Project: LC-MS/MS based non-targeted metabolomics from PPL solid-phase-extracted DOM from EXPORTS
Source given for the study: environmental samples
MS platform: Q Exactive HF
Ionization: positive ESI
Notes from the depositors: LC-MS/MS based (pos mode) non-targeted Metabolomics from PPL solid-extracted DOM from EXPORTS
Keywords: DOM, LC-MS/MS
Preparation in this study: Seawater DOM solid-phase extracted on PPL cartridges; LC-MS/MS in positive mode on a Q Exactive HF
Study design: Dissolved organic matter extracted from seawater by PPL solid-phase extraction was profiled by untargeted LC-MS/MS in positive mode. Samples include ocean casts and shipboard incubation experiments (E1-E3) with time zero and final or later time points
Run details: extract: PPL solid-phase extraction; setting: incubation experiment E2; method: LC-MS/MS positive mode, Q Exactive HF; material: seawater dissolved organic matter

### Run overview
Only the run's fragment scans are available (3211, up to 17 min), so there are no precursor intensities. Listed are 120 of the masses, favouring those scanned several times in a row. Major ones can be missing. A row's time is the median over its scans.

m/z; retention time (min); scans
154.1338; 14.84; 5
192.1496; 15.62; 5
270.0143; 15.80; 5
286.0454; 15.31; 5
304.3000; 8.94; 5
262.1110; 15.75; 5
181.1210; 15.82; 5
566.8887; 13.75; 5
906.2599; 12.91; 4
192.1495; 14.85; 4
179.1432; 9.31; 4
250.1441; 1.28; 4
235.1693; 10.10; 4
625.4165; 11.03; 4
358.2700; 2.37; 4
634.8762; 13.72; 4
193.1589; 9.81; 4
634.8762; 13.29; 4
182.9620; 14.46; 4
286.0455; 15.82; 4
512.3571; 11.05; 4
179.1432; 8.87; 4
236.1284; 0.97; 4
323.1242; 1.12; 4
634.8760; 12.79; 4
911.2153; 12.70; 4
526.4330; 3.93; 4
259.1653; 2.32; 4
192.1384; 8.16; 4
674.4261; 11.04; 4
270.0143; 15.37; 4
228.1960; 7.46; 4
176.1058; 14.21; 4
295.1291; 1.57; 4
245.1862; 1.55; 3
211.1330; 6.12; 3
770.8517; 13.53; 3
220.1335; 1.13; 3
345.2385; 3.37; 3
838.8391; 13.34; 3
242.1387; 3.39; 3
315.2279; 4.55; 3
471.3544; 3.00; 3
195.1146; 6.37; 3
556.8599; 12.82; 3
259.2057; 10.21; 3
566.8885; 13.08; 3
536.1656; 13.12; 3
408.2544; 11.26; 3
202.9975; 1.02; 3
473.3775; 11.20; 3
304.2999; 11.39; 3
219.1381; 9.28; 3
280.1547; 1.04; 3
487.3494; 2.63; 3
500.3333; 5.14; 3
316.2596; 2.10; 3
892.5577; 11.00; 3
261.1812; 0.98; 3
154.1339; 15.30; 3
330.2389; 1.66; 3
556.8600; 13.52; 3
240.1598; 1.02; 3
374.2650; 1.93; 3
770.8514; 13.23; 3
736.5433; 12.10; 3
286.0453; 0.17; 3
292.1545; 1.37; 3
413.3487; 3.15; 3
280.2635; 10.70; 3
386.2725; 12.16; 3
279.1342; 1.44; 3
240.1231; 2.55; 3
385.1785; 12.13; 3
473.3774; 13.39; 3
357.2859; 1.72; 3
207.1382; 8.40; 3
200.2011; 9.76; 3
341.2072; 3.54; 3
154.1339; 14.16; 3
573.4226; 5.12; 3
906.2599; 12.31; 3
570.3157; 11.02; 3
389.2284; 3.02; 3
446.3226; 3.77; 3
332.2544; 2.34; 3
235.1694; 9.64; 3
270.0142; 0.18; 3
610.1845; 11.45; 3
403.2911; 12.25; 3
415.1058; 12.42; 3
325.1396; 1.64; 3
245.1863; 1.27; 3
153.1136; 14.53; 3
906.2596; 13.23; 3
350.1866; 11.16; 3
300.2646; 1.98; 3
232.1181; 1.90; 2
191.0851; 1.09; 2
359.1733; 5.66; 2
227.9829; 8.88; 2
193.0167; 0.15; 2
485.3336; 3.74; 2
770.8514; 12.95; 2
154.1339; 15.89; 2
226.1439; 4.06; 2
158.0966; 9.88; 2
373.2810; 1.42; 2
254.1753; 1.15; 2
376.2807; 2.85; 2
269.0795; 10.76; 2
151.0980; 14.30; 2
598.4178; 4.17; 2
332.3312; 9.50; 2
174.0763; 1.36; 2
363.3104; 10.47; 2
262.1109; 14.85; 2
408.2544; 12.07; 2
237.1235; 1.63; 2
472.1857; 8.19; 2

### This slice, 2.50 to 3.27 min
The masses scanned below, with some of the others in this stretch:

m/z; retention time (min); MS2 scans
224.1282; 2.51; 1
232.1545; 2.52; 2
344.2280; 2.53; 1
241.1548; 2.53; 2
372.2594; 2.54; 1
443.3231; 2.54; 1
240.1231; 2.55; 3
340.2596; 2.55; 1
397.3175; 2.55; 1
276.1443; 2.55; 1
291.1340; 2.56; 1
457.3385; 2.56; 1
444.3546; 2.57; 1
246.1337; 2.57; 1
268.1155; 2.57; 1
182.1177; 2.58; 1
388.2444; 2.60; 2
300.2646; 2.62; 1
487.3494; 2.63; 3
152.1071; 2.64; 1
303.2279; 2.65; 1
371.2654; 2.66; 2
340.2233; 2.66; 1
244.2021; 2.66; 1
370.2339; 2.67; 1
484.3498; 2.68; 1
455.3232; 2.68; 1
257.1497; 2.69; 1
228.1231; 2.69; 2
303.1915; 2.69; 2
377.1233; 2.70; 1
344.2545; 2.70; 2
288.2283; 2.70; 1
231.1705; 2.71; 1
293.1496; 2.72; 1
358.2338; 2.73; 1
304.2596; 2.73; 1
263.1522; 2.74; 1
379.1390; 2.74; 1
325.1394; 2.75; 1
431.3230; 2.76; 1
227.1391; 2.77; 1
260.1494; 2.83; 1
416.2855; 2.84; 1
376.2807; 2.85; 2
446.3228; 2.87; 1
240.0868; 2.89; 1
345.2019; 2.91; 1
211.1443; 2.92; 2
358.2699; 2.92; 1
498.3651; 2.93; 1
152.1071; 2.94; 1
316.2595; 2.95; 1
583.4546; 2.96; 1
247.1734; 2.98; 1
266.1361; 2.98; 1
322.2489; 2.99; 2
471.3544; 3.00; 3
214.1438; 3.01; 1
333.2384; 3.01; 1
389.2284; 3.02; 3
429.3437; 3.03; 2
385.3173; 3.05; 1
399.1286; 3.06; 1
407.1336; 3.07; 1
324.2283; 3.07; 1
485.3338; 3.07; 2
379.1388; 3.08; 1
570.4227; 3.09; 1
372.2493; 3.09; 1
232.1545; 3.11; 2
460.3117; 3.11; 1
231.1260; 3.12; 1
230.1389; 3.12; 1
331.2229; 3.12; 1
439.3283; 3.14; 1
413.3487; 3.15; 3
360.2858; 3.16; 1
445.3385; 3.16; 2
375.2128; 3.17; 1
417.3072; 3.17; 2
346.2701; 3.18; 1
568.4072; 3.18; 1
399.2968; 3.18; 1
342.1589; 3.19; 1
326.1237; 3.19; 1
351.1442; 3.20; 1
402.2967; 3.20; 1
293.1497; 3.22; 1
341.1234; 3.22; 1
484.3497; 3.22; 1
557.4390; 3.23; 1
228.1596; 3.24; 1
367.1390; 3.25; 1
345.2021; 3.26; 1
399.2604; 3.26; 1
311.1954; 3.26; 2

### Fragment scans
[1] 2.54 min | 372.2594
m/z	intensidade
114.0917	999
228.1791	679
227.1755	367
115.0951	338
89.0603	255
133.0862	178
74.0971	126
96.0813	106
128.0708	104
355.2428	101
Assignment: Ion formula C16H38NO8+; adduct and structure open. Confidence 0.97. Class: Organooxygen compounds. This scan alone may not settle the call.
Peaks: m/z 89.0603 C4H9O2+ | m/z 133.0862 C6H13O3+

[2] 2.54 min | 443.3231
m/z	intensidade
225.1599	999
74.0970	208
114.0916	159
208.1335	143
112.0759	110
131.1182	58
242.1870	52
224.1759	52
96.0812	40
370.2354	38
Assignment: Likely formula C22H42N4O5 ([M+H]+, ion C22H43N4O5+). This scan alone may not settle the call. Confidence 0.89.
Peaks: m/z 74.0970 C4H12N+ | m/z 112.0759 C6H10NO+ | m/z 114.0916 C6H12NO+ | m/z 131.1182 C6H15N2O+ | m/z 208.1335 C12H18NO2+ | m/z 224.1759 C12H22N3O+ | m/z 225.1599 C12H21N2O2+ | m/z 242.1870 C12H24N3O2+
Ranked candidates for C22H42N4O5 [M+H]+: NCCCCCCNC(=O)CCCCC(=O)NCCCCCCNC(=O)CCC(=O)O (in silico): 13% | not listed: 87%

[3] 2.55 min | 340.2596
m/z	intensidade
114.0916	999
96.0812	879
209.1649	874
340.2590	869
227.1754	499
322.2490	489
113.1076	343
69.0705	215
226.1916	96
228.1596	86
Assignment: Likely O=C1CCCCCNC(=O)CCCCCNC(=O)CCCCCN1 (C18H33N3O3, [M+H]+). Confidence 0.75.
Peaks: m/z 69.0705 C5H9+ | m/z 96.0812 C6H10N+ | m/z 113.1076 C6H13N2+ | m/z 114.0916 C6H12NO+ | m/z 209.1649 C12H21N2O+ | m/z 226.1916 C12H24N3O+ | m/z 227.1754 C12H23N2O2+ | m/z 228.1596 C12H22NO3+ | m/z 322.2490 C18H32N3O2+ (H2O lost) | m/z 340.2590 C18H34N3O3+ (precursor)
Ranked candidates for C18H33N3O3 [M+H]+: O=C1CCCCCNC(=O)CCCCCNC(=O)CCCCCN1: 75% | not listed: 25%

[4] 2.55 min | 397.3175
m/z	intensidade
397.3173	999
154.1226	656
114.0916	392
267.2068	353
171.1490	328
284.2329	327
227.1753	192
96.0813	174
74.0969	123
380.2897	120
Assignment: Likely formula C21H40N4O3 ([M+H]+, ion C21H41N4O3+). Confidence 0.89.
Peaks: m/z 74.0969 C4H12N+ | m/z 96.0813 C6H10N+ | m/z 114.0916 C6H12NO+ | m/z 154.1226 C9H16NO+ | m/z 171.1490 C9H19N2O+ | m/z 227.1753 C12H23N2O2+ | m/z 267.2068 C15H27N2O2+ | m/z 397.3173 C21H41N4O3+ (precursor)

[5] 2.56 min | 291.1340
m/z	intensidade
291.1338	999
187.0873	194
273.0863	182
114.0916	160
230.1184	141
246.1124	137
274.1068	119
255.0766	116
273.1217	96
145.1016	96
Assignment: Tentative composition C15H19N2O4+. Confidence 0.65.
Peaks: m/z 114.0916 C6H12NO+ | m/z 145.1016 C11H13+ | m/z 187.0873 C11H11N2O+ | m/z 230.1184 C14H16NO2+ (CH3NO2 lost) | m/z 246.1124 C14H16NO3+ (CH3NO lost) | m/z 291.1338 C15H19N2O4+ (precursor)

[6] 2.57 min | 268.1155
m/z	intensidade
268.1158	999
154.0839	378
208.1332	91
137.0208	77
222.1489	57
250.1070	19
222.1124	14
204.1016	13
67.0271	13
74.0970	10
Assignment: Likely formula C11H19NO5 ([M+Na]+, ion C11H19NNaO5+). Confidence 0.98.
Peaks: m/z 137.0208 C5H6NaO3+ | m/z 154.0839 C6H13NNaO2+ | m/z 268.1158 C11H19NNaO5+ (precursor)

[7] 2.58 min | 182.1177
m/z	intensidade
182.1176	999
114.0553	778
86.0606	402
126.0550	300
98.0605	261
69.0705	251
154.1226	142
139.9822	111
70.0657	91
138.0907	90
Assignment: Ion formula C10H16NO2+; adduct and structure open. Confidence 1.00.
Peaks: m/z 69.0705 C5H9+ | m/z 70.0657 C4H8N+ | m/z 86.0606 C4H8NO+ (C6H8O lost) | m/z 98.0605 C5H8NO+ (C5H8O lost) | m/z 114.0553 C5H8NO2+ (C5H8 lost) | m/z 126.0550 C6H8NO2+ (C4H8 lost) | m/z 154.1226 C9H16NO+ (CO lost) | m/z 182.1176 C10H16NO2+ (precursor)

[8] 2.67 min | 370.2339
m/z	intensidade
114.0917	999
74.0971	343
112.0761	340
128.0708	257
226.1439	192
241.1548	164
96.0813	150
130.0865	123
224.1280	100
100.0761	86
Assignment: Tentative composition C18H32N3O5+. Confidence 0.90.
Peaks: m/z 74.0971 C4H12N+ | m/z 96.0813 C6H10N+ | m/z 100.0761 C5H10NO+ | m/z 112.0761 C6H10NO+ | m/z 114.0917 C6H12NO+ | m/z 128.0708 C6H10NO2+ | m/z 130.0865 C6H12NO2+ | m/z 224.1280 C12H18NO3+ | m/z 226.1439 C12H20NO3+ | m/z 241.1548 C12H21N2O3+

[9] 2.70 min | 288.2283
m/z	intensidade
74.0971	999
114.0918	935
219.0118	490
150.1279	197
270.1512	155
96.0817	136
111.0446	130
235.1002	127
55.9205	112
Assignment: By mass alone: 150.1279 C10H16N+, 114.0918 C6H12NO+, 96.0817 C6H10N+, 74.0971 C4H12N+.

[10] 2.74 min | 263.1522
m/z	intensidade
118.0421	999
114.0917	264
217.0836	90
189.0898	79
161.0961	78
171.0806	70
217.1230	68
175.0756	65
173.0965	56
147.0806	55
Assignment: By mass alone: 114.0917 C6H12NO+.

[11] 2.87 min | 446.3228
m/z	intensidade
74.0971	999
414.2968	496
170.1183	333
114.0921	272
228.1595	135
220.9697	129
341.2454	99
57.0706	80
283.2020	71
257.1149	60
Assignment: Candidate ion formulas, none certain: C22H44N3O6+, score 0.29. Precursor loses CH4O to 414.2968. By mass alone: 170.1183 C9H16NO2+, 114.0921 C6H12NO+, 74.0971 C4H12N+, 57.0706 C4H9+.

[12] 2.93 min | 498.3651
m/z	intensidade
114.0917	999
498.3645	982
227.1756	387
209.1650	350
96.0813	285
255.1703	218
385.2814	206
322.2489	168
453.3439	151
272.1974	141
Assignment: Tentative composition C25H48N5O5+. Confidence 0.52.
Peaks: m/z 96.0813 C6H10N+ | m/z 114.0917 C6H12NO+ | m/z 209.1650 C12H21N2O+ | m/z 227.1756 C12H23N2O2+ | m/z 272.1974 C13H26N3O3+ | m/z 385.2814 C19H37N4O4+ | m/z 453.3439 C24H45N4O4+ (CH3NO lost) | m/z 498.3645 C25H48N5O5+ (precursor)

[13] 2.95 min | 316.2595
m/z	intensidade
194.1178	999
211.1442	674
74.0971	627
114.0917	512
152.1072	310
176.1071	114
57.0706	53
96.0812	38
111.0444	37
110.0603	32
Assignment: Candidate ion formulas, none certain: C16H34N3O3+, score 0.36. By mass alone: 152.1072 C9H14NO+, 114.0917 C6H12NO+, 74.0971 C4H12N+, 57.0706 C4H9+.

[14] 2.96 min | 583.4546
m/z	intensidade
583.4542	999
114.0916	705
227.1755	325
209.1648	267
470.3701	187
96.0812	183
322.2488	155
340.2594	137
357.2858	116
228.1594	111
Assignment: Likely formula C30H58N6O5 ([M+H]+, ion C30H59N6O5+). Confidence 0.72.
Peaks: m/z 96.0812 C6H10N+ | m/z 114.0916 C6H12NO+ | m/z 209.1648 C12H21N2O+ | m/z 227.1755 C12H23N2O2+ | m/z 228.1594 C12H22NO3+ | m/z 322.2488 C16H30N6O+• | m/z 340.2594 C16H32N6O2+• | m/z 470.3701 C24H48N5O4+ | m/z 583.4542 C30H59N6O5+ (precursor)

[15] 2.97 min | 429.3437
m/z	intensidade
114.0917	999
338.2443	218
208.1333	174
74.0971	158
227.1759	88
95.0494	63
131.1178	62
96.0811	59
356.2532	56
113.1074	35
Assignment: Candidate ion formulas, none certain: C22H45N4O4+, score 0.19. By mass alone: 114.0917 C6H12NO+, 96.0811 C6H10N+, 95.0494 C6H7O+, 74.0971 C4H12N+.

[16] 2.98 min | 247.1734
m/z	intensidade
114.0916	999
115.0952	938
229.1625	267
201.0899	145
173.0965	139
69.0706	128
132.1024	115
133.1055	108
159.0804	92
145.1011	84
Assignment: Tentative composition C12H24NO4+. What was isolated is the M+1 isotope of that ion.

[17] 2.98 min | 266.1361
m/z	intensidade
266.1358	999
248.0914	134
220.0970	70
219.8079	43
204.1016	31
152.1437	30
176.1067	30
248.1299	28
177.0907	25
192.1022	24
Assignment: Tentative composition C12H21NNaO4+. Another ion of the same compound would help confirm this.

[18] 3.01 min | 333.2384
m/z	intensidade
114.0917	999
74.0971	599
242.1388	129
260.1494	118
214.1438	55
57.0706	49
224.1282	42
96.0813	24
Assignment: Likely formula C16H29NO5 ([M+NH4]+, ion C16H33N2O5+). Confidence 0.87. Class: Fatty Acyls.
Peaks: m/z 57.0706 C4H9+ | m/z 74.0971 C4H12N+ | m/z 114.0917 C6H12NO+ | m/z 214.1438 C11H20NO3+ | m/z 260.1494 C12H22NO5+ (C4H11N lost)

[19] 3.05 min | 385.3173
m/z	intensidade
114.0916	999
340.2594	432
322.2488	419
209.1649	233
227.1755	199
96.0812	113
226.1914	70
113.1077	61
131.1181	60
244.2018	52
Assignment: Precursor loses C2H7N to 340.2594. By mass alone: 131.1181 C6H15N2O+, 114.0916 C6H12NO+, 113.1077 C6H13N2+, 96.0812 C6H10N+.

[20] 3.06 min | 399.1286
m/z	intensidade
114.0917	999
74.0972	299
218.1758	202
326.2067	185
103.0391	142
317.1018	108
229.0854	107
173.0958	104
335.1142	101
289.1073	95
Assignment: Ion formula C18H23O10+; adduct and structure open. This scan alone may not settle the call. Some main peaks are unassigned, so the spectrum may be mixed.

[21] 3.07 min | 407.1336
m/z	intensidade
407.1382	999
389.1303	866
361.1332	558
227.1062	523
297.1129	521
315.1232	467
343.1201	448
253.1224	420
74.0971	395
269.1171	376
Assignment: Tentative composition C20H23O9+. Confidence 0.84.
Peaks: m/z 253.1224 C17H17O2+ | m/z 297.1129 C18H17O4+ | m/z 315.1232 C18H19O5+ (C2H4O4 lost) | m/z 407.1382 C20H23O9+ (precursor)

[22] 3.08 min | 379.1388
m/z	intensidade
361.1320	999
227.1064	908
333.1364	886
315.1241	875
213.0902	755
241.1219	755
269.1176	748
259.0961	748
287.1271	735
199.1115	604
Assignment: Ion formula C19H23O8+; adduct and structure open. Confidence 0.93.
Peaks: m/z 199.1115 C14H15O+ | m/z 269.1176 C17H17O3+ | m/z 315.1241 C18H19O5+ (CH2O2 + H2O lost)

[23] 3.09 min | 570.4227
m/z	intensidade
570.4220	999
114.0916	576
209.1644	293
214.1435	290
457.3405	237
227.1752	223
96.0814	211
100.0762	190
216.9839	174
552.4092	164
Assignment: Likely formula C29H55N5O6 ([M+H]+, ion C29H56N5O6+). Confidence 0.88.
Peaks: m/z 96.0814 C6H10N+ | m/z 100.0762 C5H10NO+ | m/z 114.0916 C6H12NO+ | m/z 209.1644 C10H19N5+• | m/z 457.3405 C23H45N4O5+ | m/z 570.4220 C29H56N5O6+ (precursor)

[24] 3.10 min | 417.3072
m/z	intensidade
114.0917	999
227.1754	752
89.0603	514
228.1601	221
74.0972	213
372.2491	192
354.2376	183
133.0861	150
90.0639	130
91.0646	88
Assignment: Tentative composition C20H41N4O5+. Confidence 0.61.
Peaks: m/z 74.0972 C4H12N+ | m/z 114.0917 C6H12NO+ | m/z 227.1754 C12H23N2O2+ | m/z 228.1601 C12H22NO3+

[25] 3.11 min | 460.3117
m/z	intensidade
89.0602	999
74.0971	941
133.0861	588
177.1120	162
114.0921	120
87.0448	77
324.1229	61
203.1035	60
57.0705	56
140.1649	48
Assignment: Tentative composition C20H46NO10+. Confidence 0.57.
Peaks: m/z 57.0705 C4H9+ | m/z 87.0448 C4H7O2+ | m/z 89.0602 C4H9O2+ | m/z 133.0861 C6H13O3+ | m/z 177.1120 C8H17O4+

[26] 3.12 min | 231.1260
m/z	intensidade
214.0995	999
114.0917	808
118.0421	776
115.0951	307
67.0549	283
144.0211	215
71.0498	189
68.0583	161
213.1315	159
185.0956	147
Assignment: Candidate ion formulas, none certain: C11H20ClN2O+, score 0.13. Precursor loses NH3 to 214.0995. By mass alone: 114.0917 C6H12NO+, 71.0498 C4H7O+, 67.0549 C5H7+.

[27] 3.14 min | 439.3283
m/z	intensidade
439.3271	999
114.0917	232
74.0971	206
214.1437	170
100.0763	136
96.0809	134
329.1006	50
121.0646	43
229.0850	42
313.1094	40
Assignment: Candidate ion formulas, none certain: C23H43N4O4+, score 0.10. By mass alone: 114.0917 C6H12NO+, 100.0763 C5H10NO+, 96.0809 C6H10N+, 74.0971 C4H12N+.

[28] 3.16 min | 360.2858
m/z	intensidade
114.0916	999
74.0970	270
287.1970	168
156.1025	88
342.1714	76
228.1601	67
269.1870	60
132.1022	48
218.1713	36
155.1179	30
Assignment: Likely formula C18H34N2O4 ([M+NH4]+, ion C18H38N3O4+). Confidence 0.88.
Peaks: m/z 74.0970 C4H12N+ | m/z 114.0916 C6H12NO+ | m/z 132.1022 C6H14NO2+ | m/z 156.1025 C8H14NO2+ | m/z 228.1601 C12H22NO3+ | m/z 287.1970 C14H27N2O4+ (C4H11N lost)

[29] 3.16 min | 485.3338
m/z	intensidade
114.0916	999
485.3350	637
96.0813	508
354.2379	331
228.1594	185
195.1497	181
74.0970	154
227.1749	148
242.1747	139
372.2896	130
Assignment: Likely formula C24H44N4O6 ([M+H]+, ion C24H45N4O6+). Confidence 0.81. Class: Carboxylic acids and derivatives. This scan alone may not settle the call.
Peaks: m/z 74.0970 C4H12N+ | m/z 96.0813 C6H10N+ | m/z 114.0916 C6H12NO+ | m/z 195.1497 C11H19N2O+ | m/z 228.1594 C12H22NO3+ | m/z 485.3350 C24H45N4O6+ (precursor)

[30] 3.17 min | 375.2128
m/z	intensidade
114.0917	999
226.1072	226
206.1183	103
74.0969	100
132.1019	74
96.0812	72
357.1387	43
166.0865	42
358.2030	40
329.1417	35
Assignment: Candidate ion formulas, none certain: C17H31N2O7+, score 0.40. By mass alone: 114.0917 C6H12NO+, 96.0812 C6H10N+, 74.0969 C4H12N+.

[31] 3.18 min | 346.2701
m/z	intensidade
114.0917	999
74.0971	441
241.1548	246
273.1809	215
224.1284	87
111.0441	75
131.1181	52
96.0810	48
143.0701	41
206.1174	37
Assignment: Tentative composition C17H36N3O4+. Another ion of the same compound would help confirm this. Confidence 0.63.
Peaks: m/z 74.0971 C4H12N+ | m/z 96.0810 C6H10N+ | m/z 111.0441 C6H7O2+ | m/z 114.0917 C6H12NO+ | m/z 131.1181 C6H15N2O+ | m/z 143.0701 C7H11O3+ | m/z 273.1809 C13H25N2O4+ (C4H11N lost)

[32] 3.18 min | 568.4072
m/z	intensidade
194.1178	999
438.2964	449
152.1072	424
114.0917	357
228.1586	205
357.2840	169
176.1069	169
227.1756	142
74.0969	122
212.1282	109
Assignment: By mass alone: 152.1072 C9H14NO+, 114.0917 C6H12NO+, 74.0969 C4H12N+.

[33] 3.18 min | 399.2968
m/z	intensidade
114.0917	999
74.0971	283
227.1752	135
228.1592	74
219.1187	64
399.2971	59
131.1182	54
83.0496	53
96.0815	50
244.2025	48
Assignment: Likely formula C20H38N4O4 ([M+H]+, ion C20H39N4O4+). This scan alone may not settle the call. Confidence 0.81.
Peaks: m/z 74.0971 C4H12N+ | m/z 83.0496 C5H7O+ | m/z 96.0815 C6H10N+ | m/z 114.0917 C6H12NO+ | m/z 131.1182 C6H15N2O+ | m/z 244.2025 C12H26N3O2+ | m/z 399.2971 C20H39N4O4+ (precursor)

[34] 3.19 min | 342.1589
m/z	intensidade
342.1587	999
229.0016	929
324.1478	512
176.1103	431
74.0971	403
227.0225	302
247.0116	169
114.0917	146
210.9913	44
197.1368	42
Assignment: By mass alone: 114.0917 C6H12NO+, 74.0971 C4H12N+.

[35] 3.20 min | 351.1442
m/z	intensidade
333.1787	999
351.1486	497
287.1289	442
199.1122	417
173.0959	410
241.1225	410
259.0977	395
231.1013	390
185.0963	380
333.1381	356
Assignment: Tentative composition C18H23O7+. Confidence 0.88.
Peaks: m/z 173.0959 C12H13O+ | m/z 185.0963 C13H13O+ | m/z 199.1122 C14H15O+ | m/z 241.1225 C16H17O2+ | m/z 259.0977 C15H15O4+ (C3H8O3 lost) | m/z 287.1289 C17H19O4+ (CH2O2 + H2O lost) | m/z 351.1486 C18H23O7+ (precursor)

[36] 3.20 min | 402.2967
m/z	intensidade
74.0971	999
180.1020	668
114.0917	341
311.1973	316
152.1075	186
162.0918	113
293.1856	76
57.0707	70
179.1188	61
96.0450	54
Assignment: Candidate ion formulas, none certain: C20H40N3O5+, score 0.11. By mass alone: 152.1075 C9H14NO+, 114.0917 C6H12NO+, 96.0450 C5H6NO+, 74.0971 C4H12N+.

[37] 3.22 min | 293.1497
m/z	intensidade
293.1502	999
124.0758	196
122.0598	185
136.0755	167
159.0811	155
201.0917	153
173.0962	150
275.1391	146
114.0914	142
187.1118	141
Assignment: Tentative composition C15H21N2O4+. Confidence 0.72.
Peaks: m/z 114.0914 C6H12NO+ | m/z 122.0598 C7H8NO+ | m/z 124.0758 C7H10NO+ | m/z 136.0755 C8H10NO+ | m/z 159.0811 C11H11O+ | m/z 173.0962 C12H13O+ | m/z 187.1118 C13H15O+ | m/z 201.0917 C13H13O2+ (C2H8N2O2 lost) | m/z 275.1391 C15H19N2O3+ (H2O lost) | m/z 293.1502 C15H21N2O4+ (precursor)

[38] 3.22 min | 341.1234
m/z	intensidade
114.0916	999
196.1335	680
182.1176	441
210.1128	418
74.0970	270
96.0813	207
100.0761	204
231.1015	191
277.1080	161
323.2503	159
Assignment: Ion formula C16H21O8+; adduct and structure open. This scan alone may not settle the call. Some main peaks are unassigned, so the spectrum may be mixed.

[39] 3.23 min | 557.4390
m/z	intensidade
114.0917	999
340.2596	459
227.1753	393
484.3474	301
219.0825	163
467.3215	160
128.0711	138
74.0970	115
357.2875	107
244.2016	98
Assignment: By mass alone: 128.0711 C6H10NO2+, 114.0917 C6H12NO+, 74.0970 C4H12N+.

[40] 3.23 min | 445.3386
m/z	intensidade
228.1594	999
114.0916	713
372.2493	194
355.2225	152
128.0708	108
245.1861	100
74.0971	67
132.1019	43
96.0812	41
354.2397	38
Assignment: Candidate ion formulas, none certain: C22H45N4O5+, score 0.45. By mass alone: 128.0708 C6H10NO2+, 114.0916 C6H12NO+, 74.0971 C4H12N+.

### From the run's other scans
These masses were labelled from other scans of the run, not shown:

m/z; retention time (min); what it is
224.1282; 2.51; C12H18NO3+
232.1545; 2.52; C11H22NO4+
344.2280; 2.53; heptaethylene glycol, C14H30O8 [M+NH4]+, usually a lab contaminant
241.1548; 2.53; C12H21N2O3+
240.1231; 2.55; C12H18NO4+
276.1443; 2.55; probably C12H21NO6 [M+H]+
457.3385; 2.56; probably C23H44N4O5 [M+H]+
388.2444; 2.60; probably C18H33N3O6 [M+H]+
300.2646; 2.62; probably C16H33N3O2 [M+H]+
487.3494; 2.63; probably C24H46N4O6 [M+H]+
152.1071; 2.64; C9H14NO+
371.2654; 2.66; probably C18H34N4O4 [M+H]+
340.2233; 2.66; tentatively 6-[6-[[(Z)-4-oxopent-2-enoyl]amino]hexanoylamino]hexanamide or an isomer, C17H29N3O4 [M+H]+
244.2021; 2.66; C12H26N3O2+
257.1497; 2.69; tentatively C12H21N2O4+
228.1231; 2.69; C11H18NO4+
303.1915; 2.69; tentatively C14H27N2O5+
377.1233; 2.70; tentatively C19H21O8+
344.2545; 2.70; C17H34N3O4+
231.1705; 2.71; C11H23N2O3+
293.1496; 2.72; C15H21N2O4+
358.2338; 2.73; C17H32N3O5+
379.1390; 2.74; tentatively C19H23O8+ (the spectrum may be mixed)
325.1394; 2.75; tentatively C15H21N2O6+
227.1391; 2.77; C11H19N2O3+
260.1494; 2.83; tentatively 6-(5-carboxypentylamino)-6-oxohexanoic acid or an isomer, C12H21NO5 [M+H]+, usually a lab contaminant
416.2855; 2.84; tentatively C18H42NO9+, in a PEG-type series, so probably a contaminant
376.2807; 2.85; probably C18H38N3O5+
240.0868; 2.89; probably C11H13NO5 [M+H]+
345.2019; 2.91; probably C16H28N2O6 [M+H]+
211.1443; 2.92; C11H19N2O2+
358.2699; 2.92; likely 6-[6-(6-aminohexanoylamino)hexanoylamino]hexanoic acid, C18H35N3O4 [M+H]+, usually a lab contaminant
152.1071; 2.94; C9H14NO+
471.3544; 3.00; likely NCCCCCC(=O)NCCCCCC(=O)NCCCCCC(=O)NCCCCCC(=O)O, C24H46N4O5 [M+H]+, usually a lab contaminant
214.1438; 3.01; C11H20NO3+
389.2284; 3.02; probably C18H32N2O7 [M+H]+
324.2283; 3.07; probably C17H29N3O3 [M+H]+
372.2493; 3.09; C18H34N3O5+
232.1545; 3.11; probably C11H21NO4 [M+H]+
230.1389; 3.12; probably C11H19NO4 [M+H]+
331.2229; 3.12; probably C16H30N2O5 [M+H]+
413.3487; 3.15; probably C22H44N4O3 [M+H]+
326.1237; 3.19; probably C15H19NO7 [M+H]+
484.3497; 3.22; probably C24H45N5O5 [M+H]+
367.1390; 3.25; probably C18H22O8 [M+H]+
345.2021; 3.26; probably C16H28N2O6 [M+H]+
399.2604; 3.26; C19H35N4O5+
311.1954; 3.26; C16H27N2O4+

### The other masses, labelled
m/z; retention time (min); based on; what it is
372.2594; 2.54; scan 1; probably C16H38NO8+, in a PEG-type series, so probably a contaminant
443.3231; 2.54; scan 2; probably C22H42N4O5 [M+H]+
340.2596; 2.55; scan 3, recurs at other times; likely O=C1CCCCCNC(=O)CCCCCNC(=O)CCCCCN1, C18H33N3O3 [M+H]+, usually a lab contaminant (perhaps background, or a peak's tail)
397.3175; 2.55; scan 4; probably C21H40N4O3 [M+H]+
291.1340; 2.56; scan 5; tentatively C15H19N2O4+
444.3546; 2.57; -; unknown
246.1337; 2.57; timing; probably [M+H]+ of the molecule that gives 268.1155 (C11H19NO5)
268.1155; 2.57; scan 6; probably C11H19NO5 [M+Na]+
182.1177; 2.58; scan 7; C10H16NO2+
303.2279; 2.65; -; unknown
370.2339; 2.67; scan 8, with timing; probably [M+H-H2O]+ of the molecule that gives 388.2444 (C18H33N3O6)
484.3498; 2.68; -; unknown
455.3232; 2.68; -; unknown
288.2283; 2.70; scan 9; unknown
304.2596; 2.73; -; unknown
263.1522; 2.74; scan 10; unknown
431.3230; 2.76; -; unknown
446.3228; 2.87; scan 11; unknown
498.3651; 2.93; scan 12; tentatively C25H48N5O5+
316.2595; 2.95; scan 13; unknown
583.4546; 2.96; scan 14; probably C30H58N6O5 [M+H]+
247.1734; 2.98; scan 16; perhaps an isotope peak of C12H24NO4+
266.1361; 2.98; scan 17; tentatively C12H21NNaO4+
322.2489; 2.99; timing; probably [M+H-2H2O]+ of the molecule that gives 358.2699 (C18H35N3O4), usually a lab contaminant
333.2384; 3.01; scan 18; probably C16H29NO5 [M+NH4]+
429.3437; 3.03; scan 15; unknown
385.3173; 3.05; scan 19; unknown
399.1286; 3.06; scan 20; probably C18H23O10+ (the spectrum may be mixed)
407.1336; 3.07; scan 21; tentatively C20H23O9+
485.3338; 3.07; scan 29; probably C24H44N4O6 [M+H]+
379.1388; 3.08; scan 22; C19H23O8+
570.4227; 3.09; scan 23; probably C29H55N5O6 [M+H]+
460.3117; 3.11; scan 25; tentatively C20H46NO10+, in a PEG-type series, so probably a contaminant
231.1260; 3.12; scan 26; unknown
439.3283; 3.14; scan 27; unknown
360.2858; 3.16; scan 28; probably C18H34N2O4 [M+NH4]+
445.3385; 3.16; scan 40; unknown
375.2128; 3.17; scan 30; unknown
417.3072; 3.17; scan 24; tentatively C20H41N4O5+
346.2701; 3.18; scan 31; tentatively C17H36N3O4+
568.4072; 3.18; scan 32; unknown
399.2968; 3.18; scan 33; probably C20H38N4O4 [M+H]+
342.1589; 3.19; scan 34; unknown
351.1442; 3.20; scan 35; tentatively C18H23O7+
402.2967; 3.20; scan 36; unknown
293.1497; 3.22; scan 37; tentatively C15H21N2O4+
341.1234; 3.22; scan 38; probably C16H21O8+ (the spectrum may be mixed)
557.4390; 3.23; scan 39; unknown
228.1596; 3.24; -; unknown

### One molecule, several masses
- At 2.57 min, 2 masses probably come from one molecule, C11H19NO5: 268.1155 [M+Na]+ and 246.1337 [M+H]+.
- At 2.60 min, 2 masses probably come from one molecule, C18H33N3O6: 388.2444 [M+H]+ and 370.2339 [M+H-H2O]+.
- At 2.92 min, 2 masses probably come from one molecule, likely 6-[6-(6-aminohexanoylamino)hexanoylamino]hexanoic acid (C18H35N3O4), usually a lab contaminant: 358.2699 [M+H]+ and 322.2489 [M+H-2H2O]+.